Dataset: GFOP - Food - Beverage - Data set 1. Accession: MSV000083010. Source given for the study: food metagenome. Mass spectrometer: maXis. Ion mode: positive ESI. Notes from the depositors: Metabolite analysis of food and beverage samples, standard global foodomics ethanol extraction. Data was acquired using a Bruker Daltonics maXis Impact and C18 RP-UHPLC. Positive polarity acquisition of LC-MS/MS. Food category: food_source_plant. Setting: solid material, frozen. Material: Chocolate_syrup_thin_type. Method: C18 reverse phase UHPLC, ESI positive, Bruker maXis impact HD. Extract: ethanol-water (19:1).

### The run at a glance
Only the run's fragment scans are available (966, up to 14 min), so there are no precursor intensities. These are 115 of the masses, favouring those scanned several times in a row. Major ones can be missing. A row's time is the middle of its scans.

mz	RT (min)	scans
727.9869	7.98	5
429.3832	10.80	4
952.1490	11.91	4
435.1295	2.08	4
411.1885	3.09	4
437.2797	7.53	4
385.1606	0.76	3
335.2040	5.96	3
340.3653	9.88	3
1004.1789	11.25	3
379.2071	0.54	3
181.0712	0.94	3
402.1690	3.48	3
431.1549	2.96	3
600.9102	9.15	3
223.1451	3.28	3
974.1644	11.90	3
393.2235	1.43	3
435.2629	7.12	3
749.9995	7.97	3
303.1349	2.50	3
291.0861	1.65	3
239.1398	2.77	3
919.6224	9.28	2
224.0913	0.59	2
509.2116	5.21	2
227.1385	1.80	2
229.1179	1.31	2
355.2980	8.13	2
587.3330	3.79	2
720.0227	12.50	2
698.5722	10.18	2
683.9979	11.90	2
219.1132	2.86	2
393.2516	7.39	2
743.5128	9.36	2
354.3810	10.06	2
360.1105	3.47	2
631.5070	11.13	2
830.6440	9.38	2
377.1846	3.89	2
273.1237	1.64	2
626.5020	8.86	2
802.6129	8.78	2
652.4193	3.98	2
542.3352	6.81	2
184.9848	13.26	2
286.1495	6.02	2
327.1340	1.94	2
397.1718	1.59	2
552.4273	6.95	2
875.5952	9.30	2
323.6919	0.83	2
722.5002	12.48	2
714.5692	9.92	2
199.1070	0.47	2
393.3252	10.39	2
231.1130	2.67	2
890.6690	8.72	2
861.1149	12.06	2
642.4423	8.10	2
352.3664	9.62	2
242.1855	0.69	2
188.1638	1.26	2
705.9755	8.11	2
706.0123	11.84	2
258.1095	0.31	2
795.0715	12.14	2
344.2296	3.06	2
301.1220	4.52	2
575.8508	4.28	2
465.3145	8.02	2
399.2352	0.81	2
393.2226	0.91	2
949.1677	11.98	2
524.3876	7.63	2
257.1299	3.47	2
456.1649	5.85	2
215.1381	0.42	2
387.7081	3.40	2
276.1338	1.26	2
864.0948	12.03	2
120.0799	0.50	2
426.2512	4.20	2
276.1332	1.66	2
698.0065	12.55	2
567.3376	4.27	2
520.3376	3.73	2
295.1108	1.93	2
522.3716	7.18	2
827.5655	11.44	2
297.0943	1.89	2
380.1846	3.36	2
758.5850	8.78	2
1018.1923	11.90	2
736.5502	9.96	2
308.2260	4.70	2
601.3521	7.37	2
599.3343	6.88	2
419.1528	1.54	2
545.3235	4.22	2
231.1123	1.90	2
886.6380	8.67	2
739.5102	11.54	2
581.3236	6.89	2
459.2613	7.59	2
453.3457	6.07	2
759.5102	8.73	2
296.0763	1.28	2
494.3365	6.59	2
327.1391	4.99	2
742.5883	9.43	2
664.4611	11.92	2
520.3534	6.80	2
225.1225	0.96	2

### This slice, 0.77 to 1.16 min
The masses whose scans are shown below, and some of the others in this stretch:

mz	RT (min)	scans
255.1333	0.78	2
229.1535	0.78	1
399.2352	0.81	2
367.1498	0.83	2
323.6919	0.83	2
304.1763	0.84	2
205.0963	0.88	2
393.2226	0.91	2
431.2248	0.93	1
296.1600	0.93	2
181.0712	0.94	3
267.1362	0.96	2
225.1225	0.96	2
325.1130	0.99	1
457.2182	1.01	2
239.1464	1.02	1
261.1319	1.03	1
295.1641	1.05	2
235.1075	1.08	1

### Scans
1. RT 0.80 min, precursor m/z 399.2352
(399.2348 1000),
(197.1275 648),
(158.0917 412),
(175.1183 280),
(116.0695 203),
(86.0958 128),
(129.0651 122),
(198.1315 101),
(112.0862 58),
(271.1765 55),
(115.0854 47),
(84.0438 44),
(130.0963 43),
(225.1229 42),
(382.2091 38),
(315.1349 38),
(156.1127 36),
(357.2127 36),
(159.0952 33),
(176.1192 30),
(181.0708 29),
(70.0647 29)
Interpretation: C17H31N6O5+; most likely C17H30N6O5 as [M+H]+. No structure assigned. Class: Polypeptides.
Chance of each structure for C17H30N6O5 [M+H]+:
CC(C)CC(NC(=O)C1CCC(=O)N1)C(=O)NC(CCCN=C(N)N)C(=O)O: 45%
Pyroglutamylisoleucylarginine, CCC(C)C(NC(=O)C1CCC(=O)N1)C(=O)NC(CCCN=C(N)N)C(=O)O: 12%
none of these: 43%
Peak formulas, by exact mass:
70.0647 = C4H8N+
84.0438 = C4H6NO+
86.0958 = C5H12N+
112.0862 = C5H10N3+
115.0854 = C5H11N2O+
116.0695 = C5H10NO2+
129.0651 = C5H9N2O2+
130.0963 = C5H12N3O+
156.1127 = C7H14N3O+
158.0917 = C6H12N3O2+
175.1183 = C6H15N4O2+
181.0708 = C7H9N4O2+
197.1275 = C10H17N2O2+
225.1229 = C11H17N2O3+
271.1765 = C12H23N4O3+
357.2127 = C16H29N4O5+ (CH2N2 lost)
382.2091 = C17H28N5O5+ (NH3 lost)
399.2348 = C17H31N6O5+ precursor

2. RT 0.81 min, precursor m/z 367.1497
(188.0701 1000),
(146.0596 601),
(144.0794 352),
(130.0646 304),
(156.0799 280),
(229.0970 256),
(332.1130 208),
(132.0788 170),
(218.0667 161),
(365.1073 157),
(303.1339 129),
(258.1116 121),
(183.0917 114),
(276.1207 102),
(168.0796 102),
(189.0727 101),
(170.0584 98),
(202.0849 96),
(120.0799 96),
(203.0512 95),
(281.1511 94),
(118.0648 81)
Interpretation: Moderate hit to 1-beta-D-Glucopyranosyl-L-tryptophan, NC(Cc1cn(C2OC(CO)C(O)C(O)C2O)c2ccccc12)C(=O)O; C17H22N2O7 as [M+H]+. The formula is firmer than the structure. Class: Nucleosides, nucleotides, and analogues > Nucleoside and nucleotide analogues.
Peak formulas, by exact mass:
118.0648 = C8H8N+
130.0646 = C9H8N+
132.0788 = C9H10N+
144.0794 = C10H10N+
146.0596 = C9H8NO+
156.0799 = C11H10N+
168.0796 = C12H10N+
170.0584 = C11H8NO+
183.0917 = C12H11N2+
188.0701 = C11H10NO2+
202.0849 = C12H12NO2+
218.0667 = C8H12NO6+
229.0970 = C13H13N2O2+
258.1116 = C15H16NO3+
276.1207 = C15H18NO4+ (C2H5NO3 lost)
303.1339 = C16H19N2O4+ (CH2O2 + H2O lost)
332.1130 = C17H18NO6+ (H2O + NH3 lost)

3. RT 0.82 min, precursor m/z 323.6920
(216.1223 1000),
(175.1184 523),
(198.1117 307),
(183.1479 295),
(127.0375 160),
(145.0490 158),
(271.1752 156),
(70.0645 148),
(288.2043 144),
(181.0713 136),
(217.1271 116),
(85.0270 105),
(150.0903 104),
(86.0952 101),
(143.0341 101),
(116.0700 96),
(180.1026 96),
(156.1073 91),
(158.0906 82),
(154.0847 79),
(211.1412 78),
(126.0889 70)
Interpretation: Low-mass fragments fit 116.0700 C5H10NO2+, 86.0952 C5H12N+, 70.0645 C4H8N+.

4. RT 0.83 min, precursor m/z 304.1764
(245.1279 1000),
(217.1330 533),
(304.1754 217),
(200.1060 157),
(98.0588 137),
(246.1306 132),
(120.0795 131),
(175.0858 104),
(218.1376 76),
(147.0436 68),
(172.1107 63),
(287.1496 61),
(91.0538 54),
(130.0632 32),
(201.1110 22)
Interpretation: Likely N=C(N)NCCCC1NC(=O)C(Cc2ccccc2)NC1=O or a close isomer (C15H21N5O2, [M+H]+). Class: Carboxylic acids and derivatives.
Peak formulas, by exact mass:
91.0538 = C7H7+
98.0588 = C5H8NO+
120.0795 = C8H10N+
147.0436 = C9H7O2+
172.1107 = C12H14N+
175.0858 = C10H11N2O+
200.1060 = C13H14NO+
217.1330 = C13H17N2O+ (C2H5N3O lost)
245.1279 = C14H17N2O2+ (CH5N3 lost)
287.1496 = C15H19N4O2+ (NH3 lost)
304.1754 = C15H22N5O2+ precursor

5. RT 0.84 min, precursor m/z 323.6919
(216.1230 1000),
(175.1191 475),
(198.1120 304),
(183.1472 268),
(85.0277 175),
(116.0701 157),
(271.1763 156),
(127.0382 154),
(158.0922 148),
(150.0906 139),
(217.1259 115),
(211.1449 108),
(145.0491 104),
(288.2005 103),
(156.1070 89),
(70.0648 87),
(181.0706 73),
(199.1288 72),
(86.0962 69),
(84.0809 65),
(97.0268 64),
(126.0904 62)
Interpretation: Low-mass fragments fit 116.0701 C5H10NO2+, 86.0962 C5H12N+, 84.0809 C5H10N+, 70.0648 C4H8N+.

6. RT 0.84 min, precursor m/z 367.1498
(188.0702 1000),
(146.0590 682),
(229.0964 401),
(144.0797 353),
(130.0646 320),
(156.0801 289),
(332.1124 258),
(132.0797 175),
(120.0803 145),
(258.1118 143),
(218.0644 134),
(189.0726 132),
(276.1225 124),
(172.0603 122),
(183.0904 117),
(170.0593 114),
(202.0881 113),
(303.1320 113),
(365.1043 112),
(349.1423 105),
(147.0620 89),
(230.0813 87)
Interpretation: Level 3: C17H22N2O7 | [M+H]+ | 1-beta-D-Glucopyranosyl-L-tryptophan or isomer | NC(Cc1cn(C2OC(CO)C(O)C(O)C2O)c2ccccc12)C(=O)O. Belongs to Nucleoside and nucleotide analogues.
Peak formulas, by exact mass:
130.0646 = C9H8N+
132.0797 = C9H10N+
144.0797 = C10H10N+
146.0590 = C9H8NO+
156.0801 = C11H10N+
170.0593 = C11H8NO+
172.0603 = C7H10NO4+
183.0904 = C12H11N2+
188.0702 = C11H10NO2+
218.0644 = C8H12NO6+
229.0964 = C13H13N2O2+
230.0813 = C13H12NO3+
258.1118 = C15H16NO3+
276.1225 = C15H18NO4+ (C2H5NO3 lost)
303.1320 = C16H19N2O4+ (CH2O2 + H2O lost)
332.1124 = C17H18NO6+ (H2O + NH3 lost)

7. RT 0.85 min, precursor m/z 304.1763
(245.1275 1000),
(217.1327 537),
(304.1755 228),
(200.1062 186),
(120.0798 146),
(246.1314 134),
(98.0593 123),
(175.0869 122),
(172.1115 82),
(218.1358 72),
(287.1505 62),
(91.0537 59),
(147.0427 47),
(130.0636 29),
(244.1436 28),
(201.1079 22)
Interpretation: Likely N=C(N)NCCCC1NC(=O)C(Cc2ccccc2)NC1=O or a close isomer (C15H21N5O2, [M+H]+). Class: Carboxylic acids and derivatives.
Peak formulas, by exact mass:
91.0537 = C7H7+
98.0593 = C5H8NO+
120.0798 = C8H10N+
147.0427 = C9H7O2+
172.1115 = C12H14N+
175.0869 = C10H11N2O+
200.1062 = C13H14NO+
217.1327 = C13H17N2O+ (C2H5N3O lost)
245.1275 = C14H17N2O2+ (CH5N3 lost)
287.1505 = C15H19N4O2+ (NH3 lost)
304.1755 = C15H22N5O2+ precursor

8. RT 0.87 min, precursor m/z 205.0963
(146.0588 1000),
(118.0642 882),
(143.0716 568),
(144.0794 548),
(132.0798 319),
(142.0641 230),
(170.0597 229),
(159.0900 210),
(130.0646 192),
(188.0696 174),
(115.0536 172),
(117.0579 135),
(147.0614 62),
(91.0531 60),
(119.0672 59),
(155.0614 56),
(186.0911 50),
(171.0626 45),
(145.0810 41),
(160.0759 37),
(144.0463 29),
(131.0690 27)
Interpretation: [M+H]+, C11H12N2O2, NC(Cc1c[nH]c2ccccc12)C(=O)O, Tryptophan [level 2]. (Indoles and derivatives).
Peak formulas, by exact mass:
91.0531 = C7H7+
115.0536 = C9H7+ (C2H6N2O2 lost)
118.0642 = C8H8N+ from *c1c[nH]c2ccccc12
130.0646 = C9H8N+ indolylmethyl (quinolinium)
132.0798 = C9H10N+ from *Cc1c[nH]c2ccccc12
142.0641 = C10H8N+ (CH5NO2 lost)
144.0794 = C10H10N+ (CH3NO2 lost)
146.0588 = C9H8NO+ (C2H5NO lost)
159.0900 = C10H11N2+ tryptophan immonium
170.0597 = C11H8NO+ (H2O + NH3 lost)
188.0696 = C11H10NO2+ (NH3 lost)

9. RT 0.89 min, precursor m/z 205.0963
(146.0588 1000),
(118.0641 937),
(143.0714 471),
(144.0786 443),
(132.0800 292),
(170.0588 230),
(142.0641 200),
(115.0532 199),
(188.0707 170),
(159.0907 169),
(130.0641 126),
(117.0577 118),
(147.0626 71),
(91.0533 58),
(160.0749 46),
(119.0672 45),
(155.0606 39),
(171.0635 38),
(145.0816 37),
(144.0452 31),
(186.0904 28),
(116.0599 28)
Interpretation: Putatively Tryptophan (C11H12N2O2, [M+H]+): NC(Cc1c[nH]c2ccccc12)C(=O)O. (Organoheterocyclic compounds > Indoles and derivatives).
Peak formulas, by exact mass:
91.0533 = C7H7+
115.0532 = C9H7+ (C2H6N2O2 lost)
118.0641 = C8H8N+ from *c1c[nH]c2ccccc12
130.0641 = C9H8N+ indolylmethyl (quinolinium)
132.0800 = C9H10N+ from *Cc1c[nH]c2ccccc12
142.0641 = C10H8N+ (CH5NO2 lost)
144.0786 = C10H10N+ (CH3NO2 lost)
146.0588 = C9H8NO+ (C2H5NO lost)
159.0907 = C10H11N2+ tryptophan immonium
170.0588 = C11H8NO+ (H2O + NH3 lost)
188.0707 = C11H10NO2+ (NH3 lost)

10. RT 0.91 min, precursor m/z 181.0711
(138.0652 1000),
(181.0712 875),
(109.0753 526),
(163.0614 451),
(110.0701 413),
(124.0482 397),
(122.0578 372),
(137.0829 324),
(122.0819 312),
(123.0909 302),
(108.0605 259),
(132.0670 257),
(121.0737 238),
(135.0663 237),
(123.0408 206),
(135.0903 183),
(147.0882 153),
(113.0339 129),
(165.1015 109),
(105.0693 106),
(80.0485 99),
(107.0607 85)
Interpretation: Tentatively Theobromine, Cn1cnc2c1c(=O)[nH]c(=O)n2C (C7H8N4O2, [M+H]+). Class: Imidazopyrimidines.
Chance of each structure for C7H8N4O2 [M+H]+:
Theobromine, Cn1cnc2c1c(=O)[nH]c(=O)n2C: 56%
none of these: 44%
Peak formulas, by exact mass:
80.0485 = C5H6N+
107.0607 = C6H7N2+ (CH2N2O2 lost)
109.0753 = C6H9N2+ (CN2O2 lost)
110.0701 = C5H8N3+ (C2HNO2 lost)
113.0339 = C4H5N2O2+ (C3H4N2 lost)
124.0482 = C5H6N3O+ (C2H3NO lost)
135.0663 = C6H7N4+ (CH2O2 lost)
137.0829 = C6H9N4+ (CO2 lost)
138.0652 = C6H8N3O+ (HNCO lost)
163.0614 = C7H7N4O+ (H2O lost)
181.0712 = C7H9N4O2+ precursor

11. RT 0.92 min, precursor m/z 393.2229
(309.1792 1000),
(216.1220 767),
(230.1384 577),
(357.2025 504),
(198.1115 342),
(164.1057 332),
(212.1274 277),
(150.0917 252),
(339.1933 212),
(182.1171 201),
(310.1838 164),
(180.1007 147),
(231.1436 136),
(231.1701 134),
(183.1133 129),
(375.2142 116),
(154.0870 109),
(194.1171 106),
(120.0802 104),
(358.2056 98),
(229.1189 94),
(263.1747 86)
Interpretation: C17H33N2O8+; most likely C17H32N2O8 as [M+H]+. No structure assigned. Class: Carboxylic acids and derivatives.
Peak formulas, by exact mass:
120.0802 = C8H10N+
150.0917 = C9H12NO+
154.0870 = C8H12NO2+
164.1057 = C10H14NO+
180.1007 = C10H14NO2+
182.1171 = C10H16NO2+
183.1133 = C9H15N2O2+
194.1171 = C11H16NO2+
198.1115 = C10H16NO3+
212.1274 = C11H18NO3+
216.1220 = C10H18NO4+
230.1384 = C11H20NO4+
231.1701 = C11H23N2O3+
263.1747 = C15H23N2O2+
309.1792 = C16H25N2O4+
339.1933 = C17H27N2O5+ (3 H2O lost)
357.2025 = C17H29N2O6+ (2 H2O lost)
375.2142 = C17H31N2O7+ (H2O lost)

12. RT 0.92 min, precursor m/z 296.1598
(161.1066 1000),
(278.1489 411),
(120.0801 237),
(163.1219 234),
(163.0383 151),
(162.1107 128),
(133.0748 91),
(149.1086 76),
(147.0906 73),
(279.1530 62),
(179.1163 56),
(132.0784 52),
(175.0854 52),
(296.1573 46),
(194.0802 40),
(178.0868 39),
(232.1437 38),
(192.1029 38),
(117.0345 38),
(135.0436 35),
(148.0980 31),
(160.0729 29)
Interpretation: Losses from the precursor: H2O to 278.1489. Candidate ion formulas, none certain: C14H22N3O4+ 0.88. If right, neutral C14H21N3O4, [M+H]+. Assuming C14H22N3O4+: assigned product ions: 278.1489 C14H20N3O3+, 194.0802 C10H12NO3+, 179.1163 C10H15N2O+, 175.0854 C10H11N2O+, 163.1219 C10H15N2+, 163.0383 C9H7O3+, 161.1066 C10H13N2+, 147.0906 C9H11N2+, 133.0748 C8H9N2+, 132.0784 C9H10N+, 120.0801 C8H10N+.

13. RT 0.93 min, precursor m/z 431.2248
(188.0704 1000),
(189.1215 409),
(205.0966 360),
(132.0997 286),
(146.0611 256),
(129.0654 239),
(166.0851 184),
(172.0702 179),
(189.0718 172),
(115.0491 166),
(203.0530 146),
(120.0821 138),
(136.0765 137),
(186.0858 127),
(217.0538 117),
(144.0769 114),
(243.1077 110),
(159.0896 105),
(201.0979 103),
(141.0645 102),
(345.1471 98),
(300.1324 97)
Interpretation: No confident match or formula.

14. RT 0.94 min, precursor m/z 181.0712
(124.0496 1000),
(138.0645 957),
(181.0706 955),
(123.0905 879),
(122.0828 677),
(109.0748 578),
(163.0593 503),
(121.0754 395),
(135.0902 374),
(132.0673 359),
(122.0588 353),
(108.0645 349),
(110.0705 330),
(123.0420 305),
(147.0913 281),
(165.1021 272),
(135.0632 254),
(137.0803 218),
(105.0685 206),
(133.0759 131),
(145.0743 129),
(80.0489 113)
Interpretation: C7H9N4O2+; most likely C7H8N4O2 as [M+H]+. No structure assigned.

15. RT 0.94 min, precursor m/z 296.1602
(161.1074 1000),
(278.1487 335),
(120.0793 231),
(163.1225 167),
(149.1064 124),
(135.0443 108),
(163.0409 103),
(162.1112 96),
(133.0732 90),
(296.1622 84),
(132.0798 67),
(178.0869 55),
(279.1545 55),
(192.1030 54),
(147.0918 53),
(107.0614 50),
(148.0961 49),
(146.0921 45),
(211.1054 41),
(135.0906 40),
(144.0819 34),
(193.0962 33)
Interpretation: Losses from the precursor: H2O to 278.1487. Candidate ion formulas, none certain: C14H22N3O4+ 0.89. If right, neutral C14H21N3O4, [M+H]+. Assuming C14H22N3O4+: assigned product ions: 278.1487 C14H20N3O3+, 211.1054 C10H15N2O3+, 192.1030 C11H14NO2+, 178.0869 C10H12NO2+, 163.1225 C10H15N2+, 161.1074 C10H13N2+, 149.1064 C9H13N2+, 148.0961 C6H14NO3+, 147.0918 C9H11N2+, 146.0921 C5H12N3O2+, 135.0906 C8H11N2+, 135.0443 C8H7O2+, 132.0798 C9H10N+, 120.0793 C8H10N+, 107.0614 C6H7N2+.

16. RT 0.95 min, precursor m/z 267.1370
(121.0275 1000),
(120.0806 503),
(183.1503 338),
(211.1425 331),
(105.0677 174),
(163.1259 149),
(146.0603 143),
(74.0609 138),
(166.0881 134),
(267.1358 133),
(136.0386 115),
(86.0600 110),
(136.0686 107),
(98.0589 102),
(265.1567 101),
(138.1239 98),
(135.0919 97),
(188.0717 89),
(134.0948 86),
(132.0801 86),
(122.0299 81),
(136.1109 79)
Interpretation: Low-mass fragments fit 86.0600 C4H8NO+, 74.0609 C3H8NO+. Candidate ion formulas, none certain: C10H23N2O4S+ 0.16; C13H19N2O4+ 0.09.

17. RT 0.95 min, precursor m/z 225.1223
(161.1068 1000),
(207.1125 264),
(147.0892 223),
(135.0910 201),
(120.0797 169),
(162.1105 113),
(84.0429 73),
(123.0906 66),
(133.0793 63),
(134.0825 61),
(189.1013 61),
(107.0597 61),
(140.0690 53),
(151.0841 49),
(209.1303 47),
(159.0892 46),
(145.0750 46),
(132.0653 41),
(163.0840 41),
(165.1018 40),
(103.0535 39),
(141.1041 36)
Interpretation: C11H17N2O3+; most likely C11H16N2O3 as [M+H]+. No structure assigned.
Peak formulas, by exact mass:
84.0429 = C4H6NO+
107.0597 = C6H7N2+
120.0797 = C8H10N+
123.0906 = C7H11N2+
132.0653 = C5H10NO3+ (C6H7N lost)
135.0910 = C8H11N2+ (C3H6O3 lost)
140.0690 = C7H10NO2+ (C4H7NO lost)
145.0750 = C9H9N2+
147.0892 = C9H11N2+ (C2H6O3 lost)
151.0841 = C8H11N2O+ (C3H6O2 lost)
159.0892 = C10H11N2+
161.1068 = C10H13N2+ (CH2O2 + H2O lost)
163.0840 = C9H11N2O+ (C2H6O2 lost)
165.1018 = C9H13N2O+ (C2H4O2 lost)
189.1013 = C11H13N2O+ (2 H2O lost)
207.1125 = C11H15N2O2+ (H2O lost)

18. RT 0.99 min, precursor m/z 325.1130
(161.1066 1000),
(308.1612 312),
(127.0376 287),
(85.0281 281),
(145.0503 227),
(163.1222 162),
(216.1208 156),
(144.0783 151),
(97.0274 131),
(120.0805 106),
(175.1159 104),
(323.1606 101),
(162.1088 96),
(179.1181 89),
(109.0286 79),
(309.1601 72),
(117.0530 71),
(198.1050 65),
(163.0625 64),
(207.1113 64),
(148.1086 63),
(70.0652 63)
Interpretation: Losses from the precursor: C6H12O6 to 145.0503. Low-mass fragments fit 117.0530 C5H9O3+, 70.0652 C4H8N+.

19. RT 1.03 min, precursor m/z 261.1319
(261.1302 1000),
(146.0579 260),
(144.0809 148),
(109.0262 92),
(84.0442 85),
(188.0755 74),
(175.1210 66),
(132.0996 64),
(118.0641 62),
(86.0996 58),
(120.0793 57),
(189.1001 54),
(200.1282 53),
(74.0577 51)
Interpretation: Candidate ion formulas, none certain: C13H17N4O2+ 0.10.

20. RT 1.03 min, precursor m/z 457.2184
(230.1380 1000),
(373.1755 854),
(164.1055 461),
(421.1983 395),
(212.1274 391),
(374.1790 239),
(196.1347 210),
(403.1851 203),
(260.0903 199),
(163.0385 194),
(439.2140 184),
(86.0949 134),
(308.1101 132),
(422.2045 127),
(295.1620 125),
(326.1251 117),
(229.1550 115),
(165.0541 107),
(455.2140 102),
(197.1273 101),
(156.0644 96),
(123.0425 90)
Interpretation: C21H33N2O9+; most likely C21H32N2O9 as [M+H]+. No structure assigned. Class: Carboxylic acids and derivatives.
Peak formulas, by exact mass:
86.0949 = C5H12N+
123.0425 = C7H7O2+
156.0644 = C7H10NO3+
163.0385 = C9H7O3+
164.1055 = C10H14NO+
165.0541 = C9H9O3+
197.1273 = C10H17N2O2+
212.1274 = C11H18NO3+
230.1380 = C11H20NO4+
295.1620 = C15H23N2O4+
308.1101 = C15H18NO6+
373.1755 = C20H25N2O5+
403.1851 = C21H27N2O6+ (3 H2O lost)
421.1983 = C21H29N2O7+ (2 H2O lost)

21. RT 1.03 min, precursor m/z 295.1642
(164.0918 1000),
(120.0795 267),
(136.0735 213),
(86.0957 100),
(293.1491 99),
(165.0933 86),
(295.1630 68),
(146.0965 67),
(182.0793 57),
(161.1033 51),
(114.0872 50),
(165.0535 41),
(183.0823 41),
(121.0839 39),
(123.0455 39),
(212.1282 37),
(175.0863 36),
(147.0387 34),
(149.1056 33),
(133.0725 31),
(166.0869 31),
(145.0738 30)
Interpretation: Tentatively H-Leu-Tyr-OH, CC(C)CC(N)C(=O)NC(Cc1ccc(O)cc1)C(=O)O or a related isomer (C15H22N2O4, [M+H]+). Class: Carboxylic acids and derivatives.
Chance of each structure for C15H22N2O4 [M+H]+:
H-Leu-Tyr-OH, CC(C)CC(N)C(=O)NC(Cc1ccc(O)cc1)C(=O)O: 14%
Ile-Tyr, CCC(C)C(N)C(=O)NC(Cc1ccc(O)cc1)C(=O)O: 8%
2-(6-aminohexanoylamino)-3-(4-hydroxyphenyl)propanoic acid, NCCCCCC(=O)NC(Cc1ccc(O)cc1)C(=O)O: 4%
none of these: 74%
Peak formulas, by exact mass:
86.0957 = C5H12N+
120.0795 = C8H10N+
136.0735 = C8H10NO+
146.0965 = C10H12N+
164.0918 = C6H14NO4+
165.0535 = C9H9O3+
182.0793 = C9H12NO3+
295.1630 = C15H23N2O4+ precursor

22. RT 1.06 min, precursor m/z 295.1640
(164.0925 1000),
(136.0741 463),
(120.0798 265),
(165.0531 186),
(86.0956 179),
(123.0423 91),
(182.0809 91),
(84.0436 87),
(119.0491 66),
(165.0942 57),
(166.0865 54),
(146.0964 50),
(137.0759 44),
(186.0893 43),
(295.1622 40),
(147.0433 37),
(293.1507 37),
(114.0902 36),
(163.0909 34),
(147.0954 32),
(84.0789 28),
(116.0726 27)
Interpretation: Likely H-Leu-Tyr-OH, CC(C)CC(N)C(=O)NC(Cc1ccc(O)cc1)C(=O)O or a close isomer (C15H22N2O4, [M+H]+). Class: Carboxylic acids and derivatives.
Chance of each structure for C15H22N2O4 [M+H]+:
H-Leu-Tyr-OH, CC(C)CC(N)C(=O)NC(Cc1ccc(O)cc1)C(=O)O: 15%
Ile-Tyr, CCC(C)C(N)C(=O)NC(Cc1ccc(O)cc1)C(=O)O: 8%
2-(6-aminohexanoylamino)-3-(4-hydroxyphenyl)propanoic acid, NCCCCCC(=O)NC(Cc1ccc(O)cc1)C(=O)O: 4%
none of these: 73%
Peak formulas, by exact mass:
84.0436 = C4H6NO+
86.0956 = C5H12N+
119.0491 = C8H7O+
120.0798 = C8H10N+
123.0423 = C7H7O2+
136.0741 = C8H10NO+
146.0964 = C10H12N+
164.0925 = C6H14NO4+
165.0531 = C9H9O3+
166.0865 = C9H12NO2+
182.0809 = C9H12NO3+
186.0893 = C12H12NO+
295.1622 = C15H23N2O4+ precursor

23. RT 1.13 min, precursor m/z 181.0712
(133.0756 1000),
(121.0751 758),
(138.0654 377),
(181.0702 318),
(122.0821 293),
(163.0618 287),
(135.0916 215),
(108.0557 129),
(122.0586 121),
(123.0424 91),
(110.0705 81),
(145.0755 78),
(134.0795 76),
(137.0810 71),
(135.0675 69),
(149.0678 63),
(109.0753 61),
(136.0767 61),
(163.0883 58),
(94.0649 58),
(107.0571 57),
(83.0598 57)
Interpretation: Composition C7H9N4O2+; not identified further. Possibly formed in the source.

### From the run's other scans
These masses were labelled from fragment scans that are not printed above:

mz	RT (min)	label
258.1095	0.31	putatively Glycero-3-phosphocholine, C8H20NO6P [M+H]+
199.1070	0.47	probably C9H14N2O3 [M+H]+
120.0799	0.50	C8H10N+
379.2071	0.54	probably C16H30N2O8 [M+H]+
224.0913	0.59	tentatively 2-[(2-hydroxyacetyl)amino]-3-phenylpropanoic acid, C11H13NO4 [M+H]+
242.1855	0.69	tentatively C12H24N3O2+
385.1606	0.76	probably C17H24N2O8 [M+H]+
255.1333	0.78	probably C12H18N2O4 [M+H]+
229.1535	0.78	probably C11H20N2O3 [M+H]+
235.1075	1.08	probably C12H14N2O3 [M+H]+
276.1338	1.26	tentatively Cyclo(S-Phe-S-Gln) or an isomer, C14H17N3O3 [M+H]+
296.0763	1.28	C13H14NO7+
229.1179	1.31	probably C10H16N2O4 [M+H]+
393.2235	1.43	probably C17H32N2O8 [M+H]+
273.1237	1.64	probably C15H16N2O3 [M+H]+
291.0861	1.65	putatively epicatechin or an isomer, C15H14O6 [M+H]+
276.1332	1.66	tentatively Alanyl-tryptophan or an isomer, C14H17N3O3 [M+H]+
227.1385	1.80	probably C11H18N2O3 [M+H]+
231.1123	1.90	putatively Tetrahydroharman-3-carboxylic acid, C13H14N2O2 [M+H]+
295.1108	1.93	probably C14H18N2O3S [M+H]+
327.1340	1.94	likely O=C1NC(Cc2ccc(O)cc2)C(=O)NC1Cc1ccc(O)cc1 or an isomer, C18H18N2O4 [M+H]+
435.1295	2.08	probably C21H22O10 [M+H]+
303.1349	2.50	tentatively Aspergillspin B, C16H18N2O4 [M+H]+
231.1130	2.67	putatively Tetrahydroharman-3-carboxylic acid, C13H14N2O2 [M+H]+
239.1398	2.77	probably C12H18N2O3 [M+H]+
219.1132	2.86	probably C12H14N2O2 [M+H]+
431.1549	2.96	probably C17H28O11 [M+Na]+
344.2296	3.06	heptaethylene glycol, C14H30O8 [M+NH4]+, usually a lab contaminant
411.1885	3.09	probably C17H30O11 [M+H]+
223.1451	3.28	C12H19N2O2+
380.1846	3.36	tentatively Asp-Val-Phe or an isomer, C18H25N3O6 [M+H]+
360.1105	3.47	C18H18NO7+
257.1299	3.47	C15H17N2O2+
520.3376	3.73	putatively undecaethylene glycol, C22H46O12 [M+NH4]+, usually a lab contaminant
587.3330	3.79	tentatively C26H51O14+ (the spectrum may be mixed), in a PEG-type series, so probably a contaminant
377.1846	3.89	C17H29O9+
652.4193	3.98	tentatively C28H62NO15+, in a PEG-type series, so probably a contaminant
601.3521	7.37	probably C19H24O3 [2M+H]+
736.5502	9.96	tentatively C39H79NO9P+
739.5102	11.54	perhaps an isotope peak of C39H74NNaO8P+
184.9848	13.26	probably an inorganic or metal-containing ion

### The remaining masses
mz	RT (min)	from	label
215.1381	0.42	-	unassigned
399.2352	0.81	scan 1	probably C17H30N6O5 [M+H]+
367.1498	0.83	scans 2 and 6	tentatively 1-beta-D-Glucopyranosyl-L-tryptophan or an isomer, C17H22N2O7 [M+H]+
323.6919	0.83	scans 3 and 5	unassigned
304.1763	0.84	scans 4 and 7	likely N=C(N)NCCCC1NC(=O)C(Cc2ccccc2)NC1=O or an isomer, C15H21N5O2 [M+H]+
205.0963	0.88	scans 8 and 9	putatively Tryptophan, C11H12N2O2 [M+H]+
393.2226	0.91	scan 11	probably C17H32N2O8 [M+H]+
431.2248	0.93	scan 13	unassigned
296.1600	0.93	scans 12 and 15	unassigned
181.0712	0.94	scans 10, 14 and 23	tentatively Theobromine, C7H8N4O2 [M+H]+
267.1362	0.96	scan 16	unassigned
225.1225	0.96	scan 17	probably C11H16N2O3 [M+H]+
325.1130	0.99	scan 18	unassigned
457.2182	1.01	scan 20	probably C21H32N2O9 [M+H]+
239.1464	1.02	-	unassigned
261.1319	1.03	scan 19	unassigned
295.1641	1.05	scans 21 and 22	likely H-Leu-Tyr-OH or an isomer, C15H22N2O4 [M+H]+
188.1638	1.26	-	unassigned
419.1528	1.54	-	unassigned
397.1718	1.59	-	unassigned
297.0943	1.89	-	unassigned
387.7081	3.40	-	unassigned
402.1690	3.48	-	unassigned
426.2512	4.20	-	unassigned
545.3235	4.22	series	probably an ethoxylated polymer, in a series with steps of C2H4O
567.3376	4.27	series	probably an ethoxylated polymer, in a series with steps of C2H4O
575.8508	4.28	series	probably an ethoxylated polymer, in a series with steps of C2H4O
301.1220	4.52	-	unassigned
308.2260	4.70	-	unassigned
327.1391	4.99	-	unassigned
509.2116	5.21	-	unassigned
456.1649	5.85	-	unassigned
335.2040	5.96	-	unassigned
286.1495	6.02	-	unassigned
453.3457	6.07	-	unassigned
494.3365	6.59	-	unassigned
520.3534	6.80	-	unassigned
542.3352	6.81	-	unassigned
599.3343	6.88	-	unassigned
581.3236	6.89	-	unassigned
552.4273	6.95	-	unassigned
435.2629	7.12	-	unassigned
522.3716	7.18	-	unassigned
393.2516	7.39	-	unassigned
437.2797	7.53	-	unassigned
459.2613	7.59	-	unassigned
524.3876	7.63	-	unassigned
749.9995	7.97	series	probably an ethoxylated polymer, in a series with steps of C2H4O
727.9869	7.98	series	probably an ethoxylated polymer, in a series with steps of C2H4O
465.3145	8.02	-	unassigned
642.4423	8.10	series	probably an ethoxylated polymer, in a series with steps of C2H4O
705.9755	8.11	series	probably an ethoxylated polymer, in a series with steps of C2H4O
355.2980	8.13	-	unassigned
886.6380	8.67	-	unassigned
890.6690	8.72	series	probably an ethoxylated polymer, in a series with steps of C2H4O
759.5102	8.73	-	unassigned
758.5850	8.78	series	probably an ethoxylated polymer, in a series with steps of C2H4O
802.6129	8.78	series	probably an ethoxylated polymer, in a series with steps of C2H4O
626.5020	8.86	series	probably an ethoxylated polymer, in a series with steps of C2H4O
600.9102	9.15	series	probably an ethoxylated polymer, in a series with steps of C2H4O
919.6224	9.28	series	probably an ethoxylated polymer, in a series with steps of C2H4O
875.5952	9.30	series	probably an ethoxylated polymer, in a series with steps of C2H4O
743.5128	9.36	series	probably an ethoxylated polymer, in a series with steps of C2H4O
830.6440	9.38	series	probably an ethoxylated polymer, in a series with steps of C2H4O
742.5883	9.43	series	probably an ethoxylated polymer, in a series with steps of C2H4O
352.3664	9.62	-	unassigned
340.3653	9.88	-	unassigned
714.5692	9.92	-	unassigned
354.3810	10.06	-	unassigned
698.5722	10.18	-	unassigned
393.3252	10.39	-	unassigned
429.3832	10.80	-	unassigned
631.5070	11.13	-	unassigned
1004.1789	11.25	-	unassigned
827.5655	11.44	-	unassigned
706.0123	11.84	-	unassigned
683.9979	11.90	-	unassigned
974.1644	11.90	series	probably an ethoxylated polymer, in a series with steps of C2H4O
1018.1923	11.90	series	probably an ethoxylated polymer, in a series with steps of C2H4O
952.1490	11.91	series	probably an ethoxylated polymer, in a series with steps of C2H4O
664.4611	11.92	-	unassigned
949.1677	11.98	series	probably an ethoxylated polymer, in a series with steps of C2H4O
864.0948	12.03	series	probably an ethoxylated polymer, in a series with steps of C2H4O
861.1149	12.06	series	probably an ethoxylated polymer, in a series with steps of C2H4O
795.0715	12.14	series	probably an ethoxylated polymer, in a series with steps of C2H4O
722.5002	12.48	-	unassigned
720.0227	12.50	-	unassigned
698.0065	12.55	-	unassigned